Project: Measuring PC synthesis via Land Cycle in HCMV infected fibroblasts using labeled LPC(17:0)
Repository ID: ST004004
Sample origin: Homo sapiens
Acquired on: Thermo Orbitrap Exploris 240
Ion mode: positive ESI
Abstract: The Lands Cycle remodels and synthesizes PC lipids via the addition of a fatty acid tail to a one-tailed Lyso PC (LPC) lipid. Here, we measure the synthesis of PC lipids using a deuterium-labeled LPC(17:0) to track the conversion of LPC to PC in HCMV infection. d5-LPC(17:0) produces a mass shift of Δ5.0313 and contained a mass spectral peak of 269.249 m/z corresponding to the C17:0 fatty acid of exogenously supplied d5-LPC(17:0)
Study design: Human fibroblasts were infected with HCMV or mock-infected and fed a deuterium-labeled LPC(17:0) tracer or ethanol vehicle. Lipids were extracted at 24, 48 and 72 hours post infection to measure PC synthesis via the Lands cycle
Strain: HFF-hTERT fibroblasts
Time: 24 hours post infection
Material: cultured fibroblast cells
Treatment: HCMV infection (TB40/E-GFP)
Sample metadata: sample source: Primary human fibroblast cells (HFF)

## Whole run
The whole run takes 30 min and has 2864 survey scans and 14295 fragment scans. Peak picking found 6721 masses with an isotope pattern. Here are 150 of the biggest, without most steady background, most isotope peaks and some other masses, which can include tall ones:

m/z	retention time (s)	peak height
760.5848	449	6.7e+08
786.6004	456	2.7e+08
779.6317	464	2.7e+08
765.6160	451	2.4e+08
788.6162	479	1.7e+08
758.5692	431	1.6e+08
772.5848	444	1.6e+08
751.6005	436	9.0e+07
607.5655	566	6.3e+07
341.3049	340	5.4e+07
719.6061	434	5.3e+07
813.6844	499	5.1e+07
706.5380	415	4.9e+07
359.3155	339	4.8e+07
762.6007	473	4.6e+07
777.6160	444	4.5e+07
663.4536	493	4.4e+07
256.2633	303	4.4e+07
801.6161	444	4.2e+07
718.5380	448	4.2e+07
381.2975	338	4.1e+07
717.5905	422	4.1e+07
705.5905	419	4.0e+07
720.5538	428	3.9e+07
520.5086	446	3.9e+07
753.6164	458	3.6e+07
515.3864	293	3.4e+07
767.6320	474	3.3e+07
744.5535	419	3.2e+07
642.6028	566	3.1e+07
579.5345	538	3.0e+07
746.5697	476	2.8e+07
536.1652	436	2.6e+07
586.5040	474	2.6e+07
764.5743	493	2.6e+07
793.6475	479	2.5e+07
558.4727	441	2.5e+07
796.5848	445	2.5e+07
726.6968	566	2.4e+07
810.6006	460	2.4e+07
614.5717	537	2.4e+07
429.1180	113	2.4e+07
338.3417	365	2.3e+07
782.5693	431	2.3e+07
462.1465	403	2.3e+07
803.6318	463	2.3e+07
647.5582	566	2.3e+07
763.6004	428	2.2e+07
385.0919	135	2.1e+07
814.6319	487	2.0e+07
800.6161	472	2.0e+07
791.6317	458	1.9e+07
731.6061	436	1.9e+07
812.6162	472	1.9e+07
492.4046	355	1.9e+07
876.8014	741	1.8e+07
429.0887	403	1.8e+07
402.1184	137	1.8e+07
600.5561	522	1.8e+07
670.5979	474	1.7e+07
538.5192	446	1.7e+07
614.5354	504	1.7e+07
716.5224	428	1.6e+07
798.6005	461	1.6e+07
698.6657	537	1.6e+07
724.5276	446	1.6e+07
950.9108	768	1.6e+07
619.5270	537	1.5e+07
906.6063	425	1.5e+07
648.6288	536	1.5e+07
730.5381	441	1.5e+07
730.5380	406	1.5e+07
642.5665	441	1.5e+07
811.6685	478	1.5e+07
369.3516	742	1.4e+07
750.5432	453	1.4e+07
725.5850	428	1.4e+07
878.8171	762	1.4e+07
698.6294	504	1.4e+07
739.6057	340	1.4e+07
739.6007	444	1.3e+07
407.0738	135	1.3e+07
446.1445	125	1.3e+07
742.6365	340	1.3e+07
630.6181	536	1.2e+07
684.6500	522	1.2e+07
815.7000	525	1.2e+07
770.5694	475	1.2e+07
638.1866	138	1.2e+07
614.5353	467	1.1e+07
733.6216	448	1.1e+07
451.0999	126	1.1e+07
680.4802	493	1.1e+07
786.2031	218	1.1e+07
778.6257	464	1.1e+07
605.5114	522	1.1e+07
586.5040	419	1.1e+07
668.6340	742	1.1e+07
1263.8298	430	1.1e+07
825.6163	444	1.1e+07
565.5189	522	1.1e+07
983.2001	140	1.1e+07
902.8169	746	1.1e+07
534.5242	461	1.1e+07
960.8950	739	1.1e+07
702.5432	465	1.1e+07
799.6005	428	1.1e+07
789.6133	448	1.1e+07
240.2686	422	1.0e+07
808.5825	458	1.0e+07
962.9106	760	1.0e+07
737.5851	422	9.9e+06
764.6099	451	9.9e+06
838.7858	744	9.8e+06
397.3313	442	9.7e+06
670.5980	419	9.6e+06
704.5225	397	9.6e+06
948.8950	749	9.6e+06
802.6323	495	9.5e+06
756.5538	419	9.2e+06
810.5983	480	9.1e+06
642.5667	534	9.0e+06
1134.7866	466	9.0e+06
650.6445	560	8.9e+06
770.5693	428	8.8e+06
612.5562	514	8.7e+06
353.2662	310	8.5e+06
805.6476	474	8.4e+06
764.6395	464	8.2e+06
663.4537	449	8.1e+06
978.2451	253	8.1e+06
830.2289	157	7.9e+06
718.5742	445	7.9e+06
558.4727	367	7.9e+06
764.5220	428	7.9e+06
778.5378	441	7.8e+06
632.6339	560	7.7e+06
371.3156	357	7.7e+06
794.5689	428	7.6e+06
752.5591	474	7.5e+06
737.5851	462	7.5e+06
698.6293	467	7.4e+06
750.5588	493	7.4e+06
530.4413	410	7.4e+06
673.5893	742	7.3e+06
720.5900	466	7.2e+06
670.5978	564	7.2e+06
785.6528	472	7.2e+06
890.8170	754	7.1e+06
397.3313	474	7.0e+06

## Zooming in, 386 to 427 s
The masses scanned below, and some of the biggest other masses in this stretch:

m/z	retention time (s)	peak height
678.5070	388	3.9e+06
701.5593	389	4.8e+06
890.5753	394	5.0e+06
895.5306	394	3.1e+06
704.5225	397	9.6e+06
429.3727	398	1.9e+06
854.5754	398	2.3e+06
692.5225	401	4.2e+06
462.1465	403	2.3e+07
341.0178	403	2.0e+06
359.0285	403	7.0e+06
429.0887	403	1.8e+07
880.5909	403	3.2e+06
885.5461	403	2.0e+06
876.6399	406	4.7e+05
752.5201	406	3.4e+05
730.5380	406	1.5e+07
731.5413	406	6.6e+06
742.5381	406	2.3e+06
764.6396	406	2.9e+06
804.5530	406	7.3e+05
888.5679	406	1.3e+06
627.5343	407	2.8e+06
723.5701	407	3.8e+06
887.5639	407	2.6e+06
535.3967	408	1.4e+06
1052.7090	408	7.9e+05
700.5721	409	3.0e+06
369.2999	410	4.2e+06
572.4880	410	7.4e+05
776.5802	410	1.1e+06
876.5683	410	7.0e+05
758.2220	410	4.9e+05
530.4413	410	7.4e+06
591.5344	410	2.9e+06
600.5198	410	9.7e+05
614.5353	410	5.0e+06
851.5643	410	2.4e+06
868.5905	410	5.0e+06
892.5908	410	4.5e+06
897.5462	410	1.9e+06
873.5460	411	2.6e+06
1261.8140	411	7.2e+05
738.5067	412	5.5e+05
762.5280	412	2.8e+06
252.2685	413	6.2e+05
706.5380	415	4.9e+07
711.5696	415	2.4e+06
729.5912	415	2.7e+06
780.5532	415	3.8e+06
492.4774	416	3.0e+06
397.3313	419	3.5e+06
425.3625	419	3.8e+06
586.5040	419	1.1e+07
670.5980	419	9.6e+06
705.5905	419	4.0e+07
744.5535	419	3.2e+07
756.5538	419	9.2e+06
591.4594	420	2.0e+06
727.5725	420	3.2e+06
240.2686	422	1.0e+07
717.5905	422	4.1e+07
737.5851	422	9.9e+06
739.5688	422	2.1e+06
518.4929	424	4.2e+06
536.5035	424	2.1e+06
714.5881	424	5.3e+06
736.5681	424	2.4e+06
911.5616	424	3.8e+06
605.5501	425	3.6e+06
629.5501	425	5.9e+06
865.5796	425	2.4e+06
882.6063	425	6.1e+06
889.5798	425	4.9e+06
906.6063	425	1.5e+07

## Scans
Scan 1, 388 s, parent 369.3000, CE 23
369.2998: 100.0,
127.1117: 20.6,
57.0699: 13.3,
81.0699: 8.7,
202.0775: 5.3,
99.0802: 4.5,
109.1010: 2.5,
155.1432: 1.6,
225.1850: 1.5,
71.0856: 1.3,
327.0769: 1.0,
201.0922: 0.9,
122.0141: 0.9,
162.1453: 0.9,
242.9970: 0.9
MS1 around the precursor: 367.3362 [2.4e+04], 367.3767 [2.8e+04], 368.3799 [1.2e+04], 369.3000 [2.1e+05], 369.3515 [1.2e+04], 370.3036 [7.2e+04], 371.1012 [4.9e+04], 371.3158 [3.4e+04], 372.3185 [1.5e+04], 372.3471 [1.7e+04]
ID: Ion formula C22H41O4+; adduct and structure open.
Assigned peaks:
57.0699 C4H9+
71.0856 C5H11+
81.0699 C6H9+
99.0802 C6H11O+
109.1010 C8H13+
127.1117 C8H15O+
155.1432 C10H19O+
225.1850 C14H25O2+
369.2998 C22H41O4+ (precursor)

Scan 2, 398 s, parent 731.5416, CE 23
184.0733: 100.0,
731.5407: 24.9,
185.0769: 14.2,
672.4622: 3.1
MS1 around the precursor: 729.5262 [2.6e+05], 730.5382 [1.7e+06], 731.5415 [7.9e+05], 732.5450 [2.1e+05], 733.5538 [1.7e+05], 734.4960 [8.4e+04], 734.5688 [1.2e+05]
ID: Probably PC 32:2, C40H76NO8P, as [M+H]+. The selected precursor is its M+1 isotope peak.

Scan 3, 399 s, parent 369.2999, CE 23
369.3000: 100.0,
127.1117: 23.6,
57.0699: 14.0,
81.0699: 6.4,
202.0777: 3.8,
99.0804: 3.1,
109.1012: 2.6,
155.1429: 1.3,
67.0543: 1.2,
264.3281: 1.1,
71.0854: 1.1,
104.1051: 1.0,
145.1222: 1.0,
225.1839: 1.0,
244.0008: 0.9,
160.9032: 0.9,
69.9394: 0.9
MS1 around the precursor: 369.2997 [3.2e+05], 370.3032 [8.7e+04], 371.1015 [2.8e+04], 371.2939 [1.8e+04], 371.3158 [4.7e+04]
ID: Ion formula C22H41O4+; adduct and structure open.
Assigned peaks:
57.0699 C4H9+
67.0543 C5H7+
71.0854 C5H11+
81.0699 C6H9+
99.0804 C6H11O+
109.1012 C8H13+
127.1117 C8H15O+
145.1222 C8H17O2+
155.1429 C10H19O+
225.1839 C14H25O2+
369.3000 C22H41O4+ (precursor)

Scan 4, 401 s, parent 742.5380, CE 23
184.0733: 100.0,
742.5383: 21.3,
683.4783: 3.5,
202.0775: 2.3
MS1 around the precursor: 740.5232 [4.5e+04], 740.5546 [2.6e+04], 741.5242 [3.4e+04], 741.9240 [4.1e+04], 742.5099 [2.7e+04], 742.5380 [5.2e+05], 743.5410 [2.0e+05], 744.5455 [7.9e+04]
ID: Best ion formula, uncertain: C41H77NO8P+.
Assigned peaks:
184.0733 C5H15NO4P+
742.5383 C41H77NO8P+ (precursor)

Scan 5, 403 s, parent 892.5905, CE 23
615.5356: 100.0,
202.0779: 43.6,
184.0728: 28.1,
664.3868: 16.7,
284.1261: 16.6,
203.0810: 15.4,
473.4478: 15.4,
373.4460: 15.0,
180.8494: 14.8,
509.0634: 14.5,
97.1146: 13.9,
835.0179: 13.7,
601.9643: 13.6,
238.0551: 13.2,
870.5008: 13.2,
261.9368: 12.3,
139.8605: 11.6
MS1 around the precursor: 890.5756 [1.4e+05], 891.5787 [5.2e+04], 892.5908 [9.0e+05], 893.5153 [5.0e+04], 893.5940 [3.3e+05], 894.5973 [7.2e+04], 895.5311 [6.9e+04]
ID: Best ion formula, uncertain: C46H87NO13P+. Another ion of the same compound would help confirm this.
Assigned peaks:
184.0728 C5H15NO4P+
238.0551 C7H12NO8+
284.1261 C10H23NO6P+
615.5356 C40H71O4+

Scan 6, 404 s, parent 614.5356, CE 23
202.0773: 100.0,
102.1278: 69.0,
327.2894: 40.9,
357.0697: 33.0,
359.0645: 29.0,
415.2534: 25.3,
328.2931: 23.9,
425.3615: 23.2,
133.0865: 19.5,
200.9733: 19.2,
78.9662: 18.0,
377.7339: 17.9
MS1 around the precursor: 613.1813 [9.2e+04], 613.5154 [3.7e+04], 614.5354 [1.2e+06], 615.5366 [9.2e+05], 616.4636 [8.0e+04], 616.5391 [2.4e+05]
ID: Best ion formula, uncertain: C36H72NO6+. A better scan would help confirm this.

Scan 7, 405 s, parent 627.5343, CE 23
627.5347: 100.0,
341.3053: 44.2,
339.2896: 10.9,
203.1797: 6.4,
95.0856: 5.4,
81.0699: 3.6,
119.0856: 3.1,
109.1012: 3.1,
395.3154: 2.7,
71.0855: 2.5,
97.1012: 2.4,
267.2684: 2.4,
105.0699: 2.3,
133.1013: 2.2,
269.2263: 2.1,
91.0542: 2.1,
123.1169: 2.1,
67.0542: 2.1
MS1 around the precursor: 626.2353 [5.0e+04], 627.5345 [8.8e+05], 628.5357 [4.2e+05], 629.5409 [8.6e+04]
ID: Best ion formula, uncertain: C41H71O4+. Likely class: Glycerolipids.
Assigned peaks:
67.0542 C5H7+
71.0855 C5H11+
81.0699 C6H9+
91.0542 C7H7+
95.0856 C7H11+
97.1012 C7H13+
105.0699 C8H9+
109.1012 C8H13+
119.0856 C9H11+
123.1169 C9H15+
133.1013 C10H13+
203.1797 C15H23+
267.2684 C18H35O+
269.2263 C20H29+
339.2896 C21H39O3+
341.3053 C21H41O3+
395.3154 C24H43O4+
627.5347 C41H71O4+ (precursor)

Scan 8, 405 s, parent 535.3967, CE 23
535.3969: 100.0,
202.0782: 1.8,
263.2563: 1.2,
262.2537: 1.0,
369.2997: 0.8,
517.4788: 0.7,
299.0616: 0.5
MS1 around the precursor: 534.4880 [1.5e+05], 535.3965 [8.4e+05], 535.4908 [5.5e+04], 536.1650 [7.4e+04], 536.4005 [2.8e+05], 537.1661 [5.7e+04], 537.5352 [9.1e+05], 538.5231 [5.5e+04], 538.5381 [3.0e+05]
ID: Best ion formula, uncertain: C30H56NaO6+.

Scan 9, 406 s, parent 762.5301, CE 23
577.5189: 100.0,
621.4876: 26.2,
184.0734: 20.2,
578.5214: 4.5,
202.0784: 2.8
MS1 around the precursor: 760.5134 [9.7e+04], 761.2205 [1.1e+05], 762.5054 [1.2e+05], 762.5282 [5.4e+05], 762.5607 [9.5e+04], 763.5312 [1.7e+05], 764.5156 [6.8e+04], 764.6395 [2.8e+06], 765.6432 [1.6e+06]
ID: PS 34:1, C40H76NO10P, [M+H]+; phosphatidylserine by its class-specific fragments.
Assigned peaks:
577.5189 C37H69O4+
621.4876 C37H68NO4P+•

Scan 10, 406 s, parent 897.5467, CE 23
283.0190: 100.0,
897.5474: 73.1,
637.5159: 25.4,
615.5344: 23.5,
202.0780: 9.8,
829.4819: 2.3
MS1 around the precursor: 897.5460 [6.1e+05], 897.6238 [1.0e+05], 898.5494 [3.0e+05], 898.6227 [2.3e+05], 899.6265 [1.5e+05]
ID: Likely formula C46H83O13P ([M+Na]+, ion C46H83NaO13P+). Likely class: Glycerophospholipids.
Assigned peaks:
283.0190 C6H13NaO9P+
615.5344 C40H71O4+
897.5474 C46H83NaO13P+ (precursor)

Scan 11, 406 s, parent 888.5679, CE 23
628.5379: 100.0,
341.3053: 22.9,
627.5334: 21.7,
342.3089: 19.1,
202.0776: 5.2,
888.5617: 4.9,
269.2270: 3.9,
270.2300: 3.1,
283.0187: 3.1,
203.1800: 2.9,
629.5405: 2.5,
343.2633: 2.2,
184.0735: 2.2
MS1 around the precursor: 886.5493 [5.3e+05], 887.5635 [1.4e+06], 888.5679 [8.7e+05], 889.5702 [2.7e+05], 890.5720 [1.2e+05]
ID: Ion formula C47H84O13P+; adduct and structure open. The selected precursor is its M+1 isotope peak.

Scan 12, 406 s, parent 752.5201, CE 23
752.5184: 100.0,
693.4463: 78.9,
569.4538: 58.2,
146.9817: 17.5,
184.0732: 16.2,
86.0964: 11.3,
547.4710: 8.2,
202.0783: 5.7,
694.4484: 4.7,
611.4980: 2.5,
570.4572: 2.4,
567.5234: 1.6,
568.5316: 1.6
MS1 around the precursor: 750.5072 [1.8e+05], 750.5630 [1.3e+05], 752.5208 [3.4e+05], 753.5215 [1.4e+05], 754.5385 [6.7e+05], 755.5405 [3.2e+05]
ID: Likely formula C40H76NO8P ([M+Na]+, ion C40H76NNaO8P+). Likely class: Glycerophospholipids.
Assigned peaks:
86.0964 C5H12N+
146.9817 C2H5NaO4P+
693.4463 C37H67NaO8P+ (loss of C3H9N)
752.5184 C40H76NNaO8P+ (precursor)

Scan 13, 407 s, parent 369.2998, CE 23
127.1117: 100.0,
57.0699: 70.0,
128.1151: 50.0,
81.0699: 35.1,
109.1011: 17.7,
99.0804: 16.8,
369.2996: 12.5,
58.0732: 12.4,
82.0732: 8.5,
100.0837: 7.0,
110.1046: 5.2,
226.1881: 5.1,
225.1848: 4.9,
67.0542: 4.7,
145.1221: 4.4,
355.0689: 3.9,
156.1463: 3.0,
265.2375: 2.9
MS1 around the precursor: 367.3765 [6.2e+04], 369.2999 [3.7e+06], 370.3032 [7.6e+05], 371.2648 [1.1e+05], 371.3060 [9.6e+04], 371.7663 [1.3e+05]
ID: Ion formula C22H41O4+; adduct and structure open. Likely class: Fatty Acyls.
Assigned peaks:
57.0699 C4H9+
67.0542 C5H7+
81.0699 C6H9+
99.0804 C6H11O+
109.1011 C8H13+
127.1117 C8H15O+
145.1221 C8H17O2+
225.1848 C14H25O2+
369.2996 C22H41O4+ (precursor)

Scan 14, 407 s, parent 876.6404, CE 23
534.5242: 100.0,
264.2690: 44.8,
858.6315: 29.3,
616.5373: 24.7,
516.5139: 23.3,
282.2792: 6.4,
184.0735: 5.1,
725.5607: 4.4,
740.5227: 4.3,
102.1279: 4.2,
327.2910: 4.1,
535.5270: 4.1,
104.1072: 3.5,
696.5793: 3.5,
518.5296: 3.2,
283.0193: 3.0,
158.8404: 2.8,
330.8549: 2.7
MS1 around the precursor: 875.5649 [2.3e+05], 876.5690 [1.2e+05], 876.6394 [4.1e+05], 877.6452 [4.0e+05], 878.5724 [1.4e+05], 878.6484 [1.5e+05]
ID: Likely formula C47H89NO13 ([M+H]+, ion C47H90NO13+).
Assigned peaks:
102.1279 C6H16N+
264.2690 C18H34N+
282.2792 C18H36NO+
516.5139 C35H66NO+
534.5242 C35H68NO2+
858.6315 C47H88NO12+ (loss of H2O)

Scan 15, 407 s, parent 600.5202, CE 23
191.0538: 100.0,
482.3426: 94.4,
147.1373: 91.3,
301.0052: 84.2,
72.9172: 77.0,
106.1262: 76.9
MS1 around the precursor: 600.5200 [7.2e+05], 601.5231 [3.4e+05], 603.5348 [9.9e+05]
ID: Best ion formula, uncertain: C35H70NO6+. A better scan would help confirm this. Some main peaks are unassigned, so the spectrum may be mixed.

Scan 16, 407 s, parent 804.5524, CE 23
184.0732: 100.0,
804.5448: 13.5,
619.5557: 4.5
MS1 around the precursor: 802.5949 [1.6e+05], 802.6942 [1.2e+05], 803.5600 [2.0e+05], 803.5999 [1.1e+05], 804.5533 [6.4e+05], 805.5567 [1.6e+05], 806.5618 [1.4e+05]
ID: [M+H]+ of PC 38:7, C46H78NO8P (rule-based lipid annotation). Sum composition; the individual chains are not resolved.
Assigned peaks:
184.0732 C5H15NO4P+
804.5448 C46H79NO8P+ (precursor)

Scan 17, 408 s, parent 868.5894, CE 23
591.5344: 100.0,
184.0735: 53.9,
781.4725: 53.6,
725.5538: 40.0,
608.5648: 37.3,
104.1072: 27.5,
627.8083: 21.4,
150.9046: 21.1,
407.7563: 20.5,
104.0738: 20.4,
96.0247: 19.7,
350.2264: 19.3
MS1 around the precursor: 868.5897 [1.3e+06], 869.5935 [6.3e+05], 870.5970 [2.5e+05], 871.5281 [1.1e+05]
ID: Best ion formula, uncertain: C44H87NO13P+. Another ion of the same compound would help confirm this.
Assigned peaks:
184.0735 C5H15NO4P+
591.5344 C38H71O4+
725.5538 C42H77O9+

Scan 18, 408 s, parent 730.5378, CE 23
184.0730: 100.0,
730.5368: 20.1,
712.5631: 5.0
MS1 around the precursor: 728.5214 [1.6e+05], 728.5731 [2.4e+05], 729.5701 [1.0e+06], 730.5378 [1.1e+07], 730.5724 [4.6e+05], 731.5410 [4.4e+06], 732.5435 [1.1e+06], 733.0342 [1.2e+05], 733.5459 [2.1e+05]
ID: Likely formula C40H76NO8P ([M+H]+, ion C40H77NO8P+).
Assigned peaks:
184.0730 C5H15NO4P+
730.5368 C40H77NO8P+ (precursor)

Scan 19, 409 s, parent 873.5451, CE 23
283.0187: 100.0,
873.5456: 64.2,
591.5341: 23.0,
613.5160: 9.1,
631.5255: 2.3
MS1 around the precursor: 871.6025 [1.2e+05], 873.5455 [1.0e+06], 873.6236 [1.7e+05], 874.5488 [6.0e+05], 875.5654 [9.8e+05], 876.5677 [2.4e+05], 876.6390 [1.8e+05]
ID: Likely formula C44H83O13P ([M+Na]+, ion C44H83NaO13P+).
Assigned peaks:
283.0187 C6H13NaO9P+
591.5341 C38H71O4+
613.5160 C38H70NaO4+
873.5456 C44H83NaO13P+ (precursor)

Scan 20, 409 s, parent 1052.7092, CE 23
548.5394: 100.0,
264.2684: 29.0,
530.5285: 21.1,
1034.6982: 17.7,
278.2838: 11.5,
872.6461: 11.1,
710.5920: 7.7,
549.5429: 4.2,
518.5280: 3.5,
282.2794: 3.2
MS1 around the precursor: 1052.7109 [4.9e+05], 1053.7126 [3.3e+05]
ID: Ion formula C54H102NO18+; adduct and structure open. Some main peaks are unassigned, so the spectrum may be mixed.

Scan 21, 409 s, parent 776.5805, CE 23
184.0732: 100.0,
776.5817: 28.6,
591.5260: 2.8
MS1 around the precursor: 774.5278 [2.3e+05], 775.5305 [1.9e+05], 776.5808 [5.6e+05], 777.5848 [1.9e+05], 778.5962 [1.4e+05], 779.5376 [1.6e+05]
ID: A weak lead: PC 34:1;O, C42H82NO9P, [M+H]+.
Assigned peaks:
184.0732 C5H15NO4P+
776.5817 C42H83NO9P+ (precursor)

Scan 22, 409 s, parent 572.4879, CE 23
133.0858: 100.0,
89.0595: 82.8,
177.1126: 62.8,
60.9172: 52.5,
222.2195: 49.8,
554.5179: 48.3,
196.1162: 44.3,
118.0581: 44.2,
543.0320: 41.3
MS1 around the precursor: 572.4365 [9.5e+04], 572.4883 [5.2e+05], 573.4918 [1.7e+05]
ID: Best ion formula, uncertain: C33H66NO6+. A better scan would help confirm this.

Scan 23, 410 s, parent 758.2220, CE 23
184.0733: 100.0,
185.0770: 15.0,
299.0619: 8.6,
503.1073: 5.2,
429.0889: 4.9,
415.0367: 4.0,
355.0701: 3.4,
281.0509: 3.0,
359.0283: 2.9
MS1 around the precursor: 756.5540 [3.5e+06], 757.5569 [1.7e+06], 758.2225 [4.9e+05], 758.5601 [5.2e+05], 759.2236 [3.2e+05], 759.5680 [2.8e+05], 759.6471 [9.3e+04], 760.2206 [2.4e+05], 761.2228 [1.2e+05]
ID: Reads as siloxane background ion. The spectrum may be mixed.

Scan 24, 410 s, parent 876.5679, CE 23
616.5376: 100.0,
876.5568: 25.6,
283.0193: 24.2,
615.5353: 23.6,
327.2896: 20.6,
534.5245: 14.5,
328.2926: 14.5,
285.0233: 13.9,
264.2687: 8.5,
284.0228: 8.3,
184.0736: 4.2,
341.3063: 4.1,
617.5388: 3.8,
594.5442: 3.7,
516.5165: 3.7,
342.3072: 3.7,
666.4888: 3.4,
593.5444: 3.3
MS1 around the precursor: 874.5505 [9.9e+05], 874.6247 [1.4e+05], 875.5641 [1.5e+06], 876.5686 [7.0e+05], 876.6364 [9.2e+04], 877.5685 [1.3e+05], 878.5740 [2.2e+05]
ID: Best ion formula, uncertain: C46H84O13P+. The selected precursor is its M+1 isotope peak.

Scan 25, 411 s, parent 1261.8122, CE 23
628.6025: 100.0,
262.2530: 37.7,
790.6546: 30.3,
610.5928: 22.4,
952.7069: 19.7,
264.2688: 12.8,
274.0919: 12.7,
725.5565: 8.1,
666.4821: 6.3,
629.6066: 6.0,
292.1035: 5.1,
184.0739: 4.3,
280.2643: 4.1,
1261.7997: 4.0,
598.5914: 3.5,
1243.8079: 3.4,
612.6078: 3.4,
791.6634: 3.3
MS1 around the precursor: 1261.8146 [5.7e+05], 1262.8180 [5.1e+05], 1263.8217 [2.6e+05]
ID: Ion formula C65H117N2O21+; adduct and structure open. Some main peaks are unassigned, so the spectrum may be mixed.

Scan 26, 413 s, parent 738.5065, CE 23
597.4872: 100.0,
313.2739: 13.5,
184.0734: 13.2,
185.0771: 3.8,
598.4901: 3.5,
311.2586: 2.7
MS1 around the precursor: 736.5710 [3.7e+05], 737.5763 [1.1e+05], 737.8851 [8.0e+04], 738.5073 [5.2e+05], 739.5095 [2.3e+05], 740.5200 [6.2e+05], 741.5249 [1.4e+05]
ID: Ion formula C41H73NO8P+; adduct and structure open. Likely class: Glycerophospholipids.
Assigned peaks:
184.0734 C5H15NO4P+
313.2739 C19H37O3+
597.4872 C39H65O4+

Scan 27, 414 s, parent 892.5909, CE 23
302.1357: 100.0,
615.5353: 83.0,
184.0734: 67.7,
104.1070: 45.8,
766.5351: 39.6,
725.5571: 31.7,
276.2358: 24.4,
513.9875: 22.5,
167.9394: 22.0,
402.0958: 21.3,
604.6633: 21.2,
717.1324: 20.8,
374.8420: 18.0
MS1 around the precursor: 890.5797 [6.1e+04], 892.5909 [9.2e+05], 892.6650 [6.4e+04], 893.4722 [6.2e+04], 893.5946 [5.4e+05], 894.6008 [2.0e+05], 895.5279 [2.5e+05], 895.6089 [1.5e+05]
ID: Comes out with scan 10, and together they fit one molecule, C46H83O13P, as [M+Na]+ there and [M+NH4]+ here. The ion is then C46H87NO13P+.
Assigned peaks:
104.1070 C5H14NO+
184.0734 C5H15NO4P+
302.1357 C10H25NO7P+
402.0958 C16H21NO9P+
615.5353 C40H71O4+
725.5571 C42H77O9+

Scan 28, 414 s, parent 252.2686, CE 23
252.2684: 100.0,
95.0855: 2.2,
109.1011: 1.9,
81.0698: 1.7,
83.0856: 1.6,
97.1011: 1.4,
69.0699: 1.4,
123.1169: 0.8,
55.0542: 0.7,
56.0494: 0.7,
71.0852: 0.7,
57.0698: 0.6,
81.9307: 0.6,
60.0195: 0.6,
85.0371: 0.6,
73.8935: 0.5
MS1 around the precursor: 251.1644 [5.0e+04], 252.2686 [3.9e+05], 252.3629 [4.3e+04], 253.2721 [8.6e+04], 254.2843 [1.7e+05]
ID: Ion formula C17H34N+; adduct and structure open.
Assigned peaks:
55.0542 C4H7+
56.0494 C3H6N+
57.0698 C4H9+
69.0699 C5H9+
71.0852 C5H11+
81.0698 C6H9+
83.0856 C6H11+
95.0855 C7H11+
97.1011 C7H13+
109.1011 C8H13+
123.1169 C9H15+
252.2684 C17H34N+ (precursor)

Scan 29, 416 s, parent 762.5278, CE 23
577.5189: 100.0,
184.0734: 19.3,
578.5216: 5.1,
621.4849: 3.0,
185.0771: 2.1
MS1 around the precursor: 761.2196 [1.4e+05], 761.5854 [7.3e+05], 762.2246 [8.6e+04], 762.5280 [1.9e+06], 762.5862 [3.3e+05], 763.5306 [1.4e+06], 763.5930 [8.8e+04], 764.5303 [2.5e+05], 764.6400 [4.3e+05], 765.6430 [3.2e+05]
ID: phosphatidylserine; PS 34:1; C40H76NO10P; [M+H]+. Sum composition; the individual chains are not resolved.
Assigned peaks:
577.5189 C37H69O4+

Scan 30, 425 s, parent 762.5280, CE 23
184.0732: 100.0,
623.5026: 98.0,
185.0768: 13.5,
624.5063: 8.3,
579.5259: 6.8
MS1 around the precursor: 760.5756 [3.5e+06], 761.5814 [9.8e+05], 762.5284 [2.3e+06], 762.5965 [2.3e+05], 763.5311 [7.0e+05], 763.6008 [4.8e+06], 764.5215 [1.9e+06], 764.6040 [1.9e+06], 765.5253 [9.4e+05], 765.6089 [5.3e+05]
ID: [M+H]+ of PS 34:1, C40H76NO10P.
Assigned peaks:
184.0732 C5H15NO4P+
623.5026 C37H70NO4P+•

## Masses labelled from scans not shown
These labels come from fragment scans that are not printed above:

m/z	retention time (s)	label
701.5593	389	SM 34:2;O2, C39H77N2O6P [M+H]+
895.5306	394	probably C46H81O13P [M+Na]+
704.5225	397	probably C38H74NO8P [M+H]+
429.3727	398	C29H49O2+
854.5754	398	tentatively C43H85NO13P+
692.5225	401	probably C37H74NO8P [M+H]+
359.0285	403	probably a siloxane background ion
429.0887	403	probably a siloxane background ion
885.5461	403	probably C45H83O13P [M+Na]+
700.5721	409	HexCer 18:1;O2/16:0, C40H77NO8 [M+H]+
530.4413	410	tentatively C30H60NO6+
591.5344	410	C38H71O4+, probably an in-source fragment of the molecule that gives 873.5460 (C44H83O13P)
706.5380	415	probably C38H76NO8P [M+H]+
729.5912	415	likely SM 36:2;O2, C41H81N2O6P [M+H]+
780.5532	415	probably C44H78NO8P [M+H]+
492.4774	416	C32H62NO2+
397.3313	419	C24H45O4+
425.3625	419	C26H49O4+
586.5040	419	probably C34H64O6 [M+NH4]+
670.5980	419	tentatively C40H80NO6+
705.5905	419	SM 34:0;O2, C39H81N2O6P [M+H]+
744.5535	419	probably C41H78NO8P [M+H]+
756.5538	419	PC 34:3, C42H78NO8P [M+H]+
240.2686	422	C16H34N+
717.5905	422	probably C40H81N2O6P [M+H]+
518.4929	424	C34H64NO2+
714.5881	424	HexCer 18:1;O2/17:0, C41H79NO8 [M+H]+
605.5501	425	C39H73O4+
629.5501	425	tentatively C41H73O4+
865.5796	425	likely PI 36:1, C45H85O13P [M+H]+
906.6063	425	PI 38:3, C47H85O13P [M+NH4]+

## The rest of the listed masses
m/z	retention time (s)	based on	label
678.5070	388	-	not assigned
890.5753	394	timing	probably [M+NH4]+ of the molecule that gives 895.5306 (C46H81O13P)
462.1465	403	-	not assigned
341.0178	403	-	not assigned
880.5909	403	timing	probably [M+NH4]+ of the molecule that gives 885.5461 (C45H83O13P)
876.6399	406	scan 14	probably C47H89NO13 [M+H]+
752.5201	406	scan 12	probably C40H76NO8P [M+Na]+
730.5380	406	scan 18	probably C40H76NO8P [M+H]+
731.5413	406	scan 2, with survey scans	probably an isotope peak of 730.5380
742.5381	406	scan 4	tentatively C41H77NO8P+
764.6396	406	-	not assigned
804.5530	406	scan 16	PC 38:7, C46H78NO8P [M+H]+
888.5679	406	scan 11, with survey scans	probably an isotope peak of 887.5639
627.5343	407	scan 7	tentatively C41H71O4+
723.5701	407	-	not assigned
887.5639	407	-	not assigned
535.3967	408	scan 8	tentatively C30H56NaO6+
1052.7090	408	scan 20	probably C54H102NO18+ (the spectrum may be mixed)
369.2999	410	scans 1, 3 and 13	C22H41O4+
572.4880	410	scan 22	tentatively C33H66NO6+
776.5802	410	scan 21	tentatively PC 34:1;O, C42H82NO9P [M+H]+
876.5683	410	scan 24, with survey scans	probably an isotope peak of 875.5639
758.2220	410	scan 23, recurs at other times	probably a siloxane background ion (perhaps background, or a peak's tail)
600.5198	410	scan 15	tentatively C35H70NO6+ (the spectrum may be mixed)
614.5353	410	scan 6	tentatively C36H72NO6+
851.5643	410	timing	probably [M+H]+ of the molecule that gives 873.5460 (C44H83O13P)
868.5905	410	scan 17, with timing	probably [M+NH4]+ of the molecule that gives 873.5460 (C44H83O13P)
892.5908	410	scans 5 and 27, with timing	probably [M+NH4]+ of the molecule that gives 897.5462 (C46H83O13P)
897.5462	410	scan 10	probably C46H83O13P [M+Na]+
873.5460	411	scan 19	probably C44H83O13P [M+Na]+
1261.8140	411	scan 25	probably C65H117N2O21+ (the spectrum may be mixed)
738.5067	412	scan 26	C41H73NO8P+
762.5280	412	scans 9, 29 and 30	PS 34:1, C40H76NO10P [M+H]+
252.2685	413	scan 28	C17H34N+
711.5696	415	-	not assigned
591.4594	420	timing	probably [M+Na]+ of the molecule that gives 586.5040 (C34H64O6)
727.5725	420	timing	probably [M+Na]+ of the molecule that gives 705.5905 (SM 34:0;O2)
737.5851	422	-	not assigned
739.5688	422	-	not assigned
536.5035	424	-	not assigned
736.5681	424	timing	probably [M+Na]+ of the molecule that gives 714.5881 (HexCer 18:1;O2/17:0)
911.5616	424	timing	probably [M+Na]+ of the molecule that gives 906.6063 (PI 38:3)
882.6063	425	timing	probably [M+NH4]+ of the molecule that gives 865.5796 (likely PI 36:1)
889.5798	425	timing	probably [M+H]+ of the molecule that gives 906.6063 (PI 38:3)

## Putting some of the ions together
- At 394 s, 2 masses probably come from one molecule, C46H81O13P: 895.5306 [M+Na]+ and 890.5753 [M+NH4]+.
- At 403 s, 2 masses probably come from one molecule, C45H83O13P: 885.5461 [M+Na]+ and 880.5909 [M+NH4]+.
- At 410 s, 2 masses probably come from one molecule, C46H83O13P: 897.5462 [M+Na]+ and 892.5908 [M+NH4]+.
- At 411 s, 4 masses probably come from one molecule, C44H83O13P: 873.5460 [M+Na]+, 851.5643 [M+H]+, 868.5905 [M+NH4]+ and 591.5344 fragment.
- At 419 s, 2 masses probably come from one molecule, SM 34:0;O2 (C39H81N2O6P): 705.5905 [M+H]+ and 727.5725 [M+Na]+.
- At 419 s, 2 masses probably come from one molecule, C34H64O6: 586.5040 [M+NH4]+ and 591.4594 [M+Na]+.
- At 424 s, 2 masses probably come from one molecule, HexCer 18:1;O2/17:0 (C41H79NO8): 714.5881 [M+H]+ and 736.5681 [M+Na]+.
- At 425 s, 3 masses probably come from one molecule, PI 38:3 (C47H85O13P): 906.6063 [M+NH4]+, 889.5798 [M+H]+ and 911.5616 [M+Na]+.
- At 425 s, 2 masses probably come from one molecule, likely PI 36:1 (C45H85O13P): 865.5796 [M+H]+ and 882.6063 [M+NH4]+.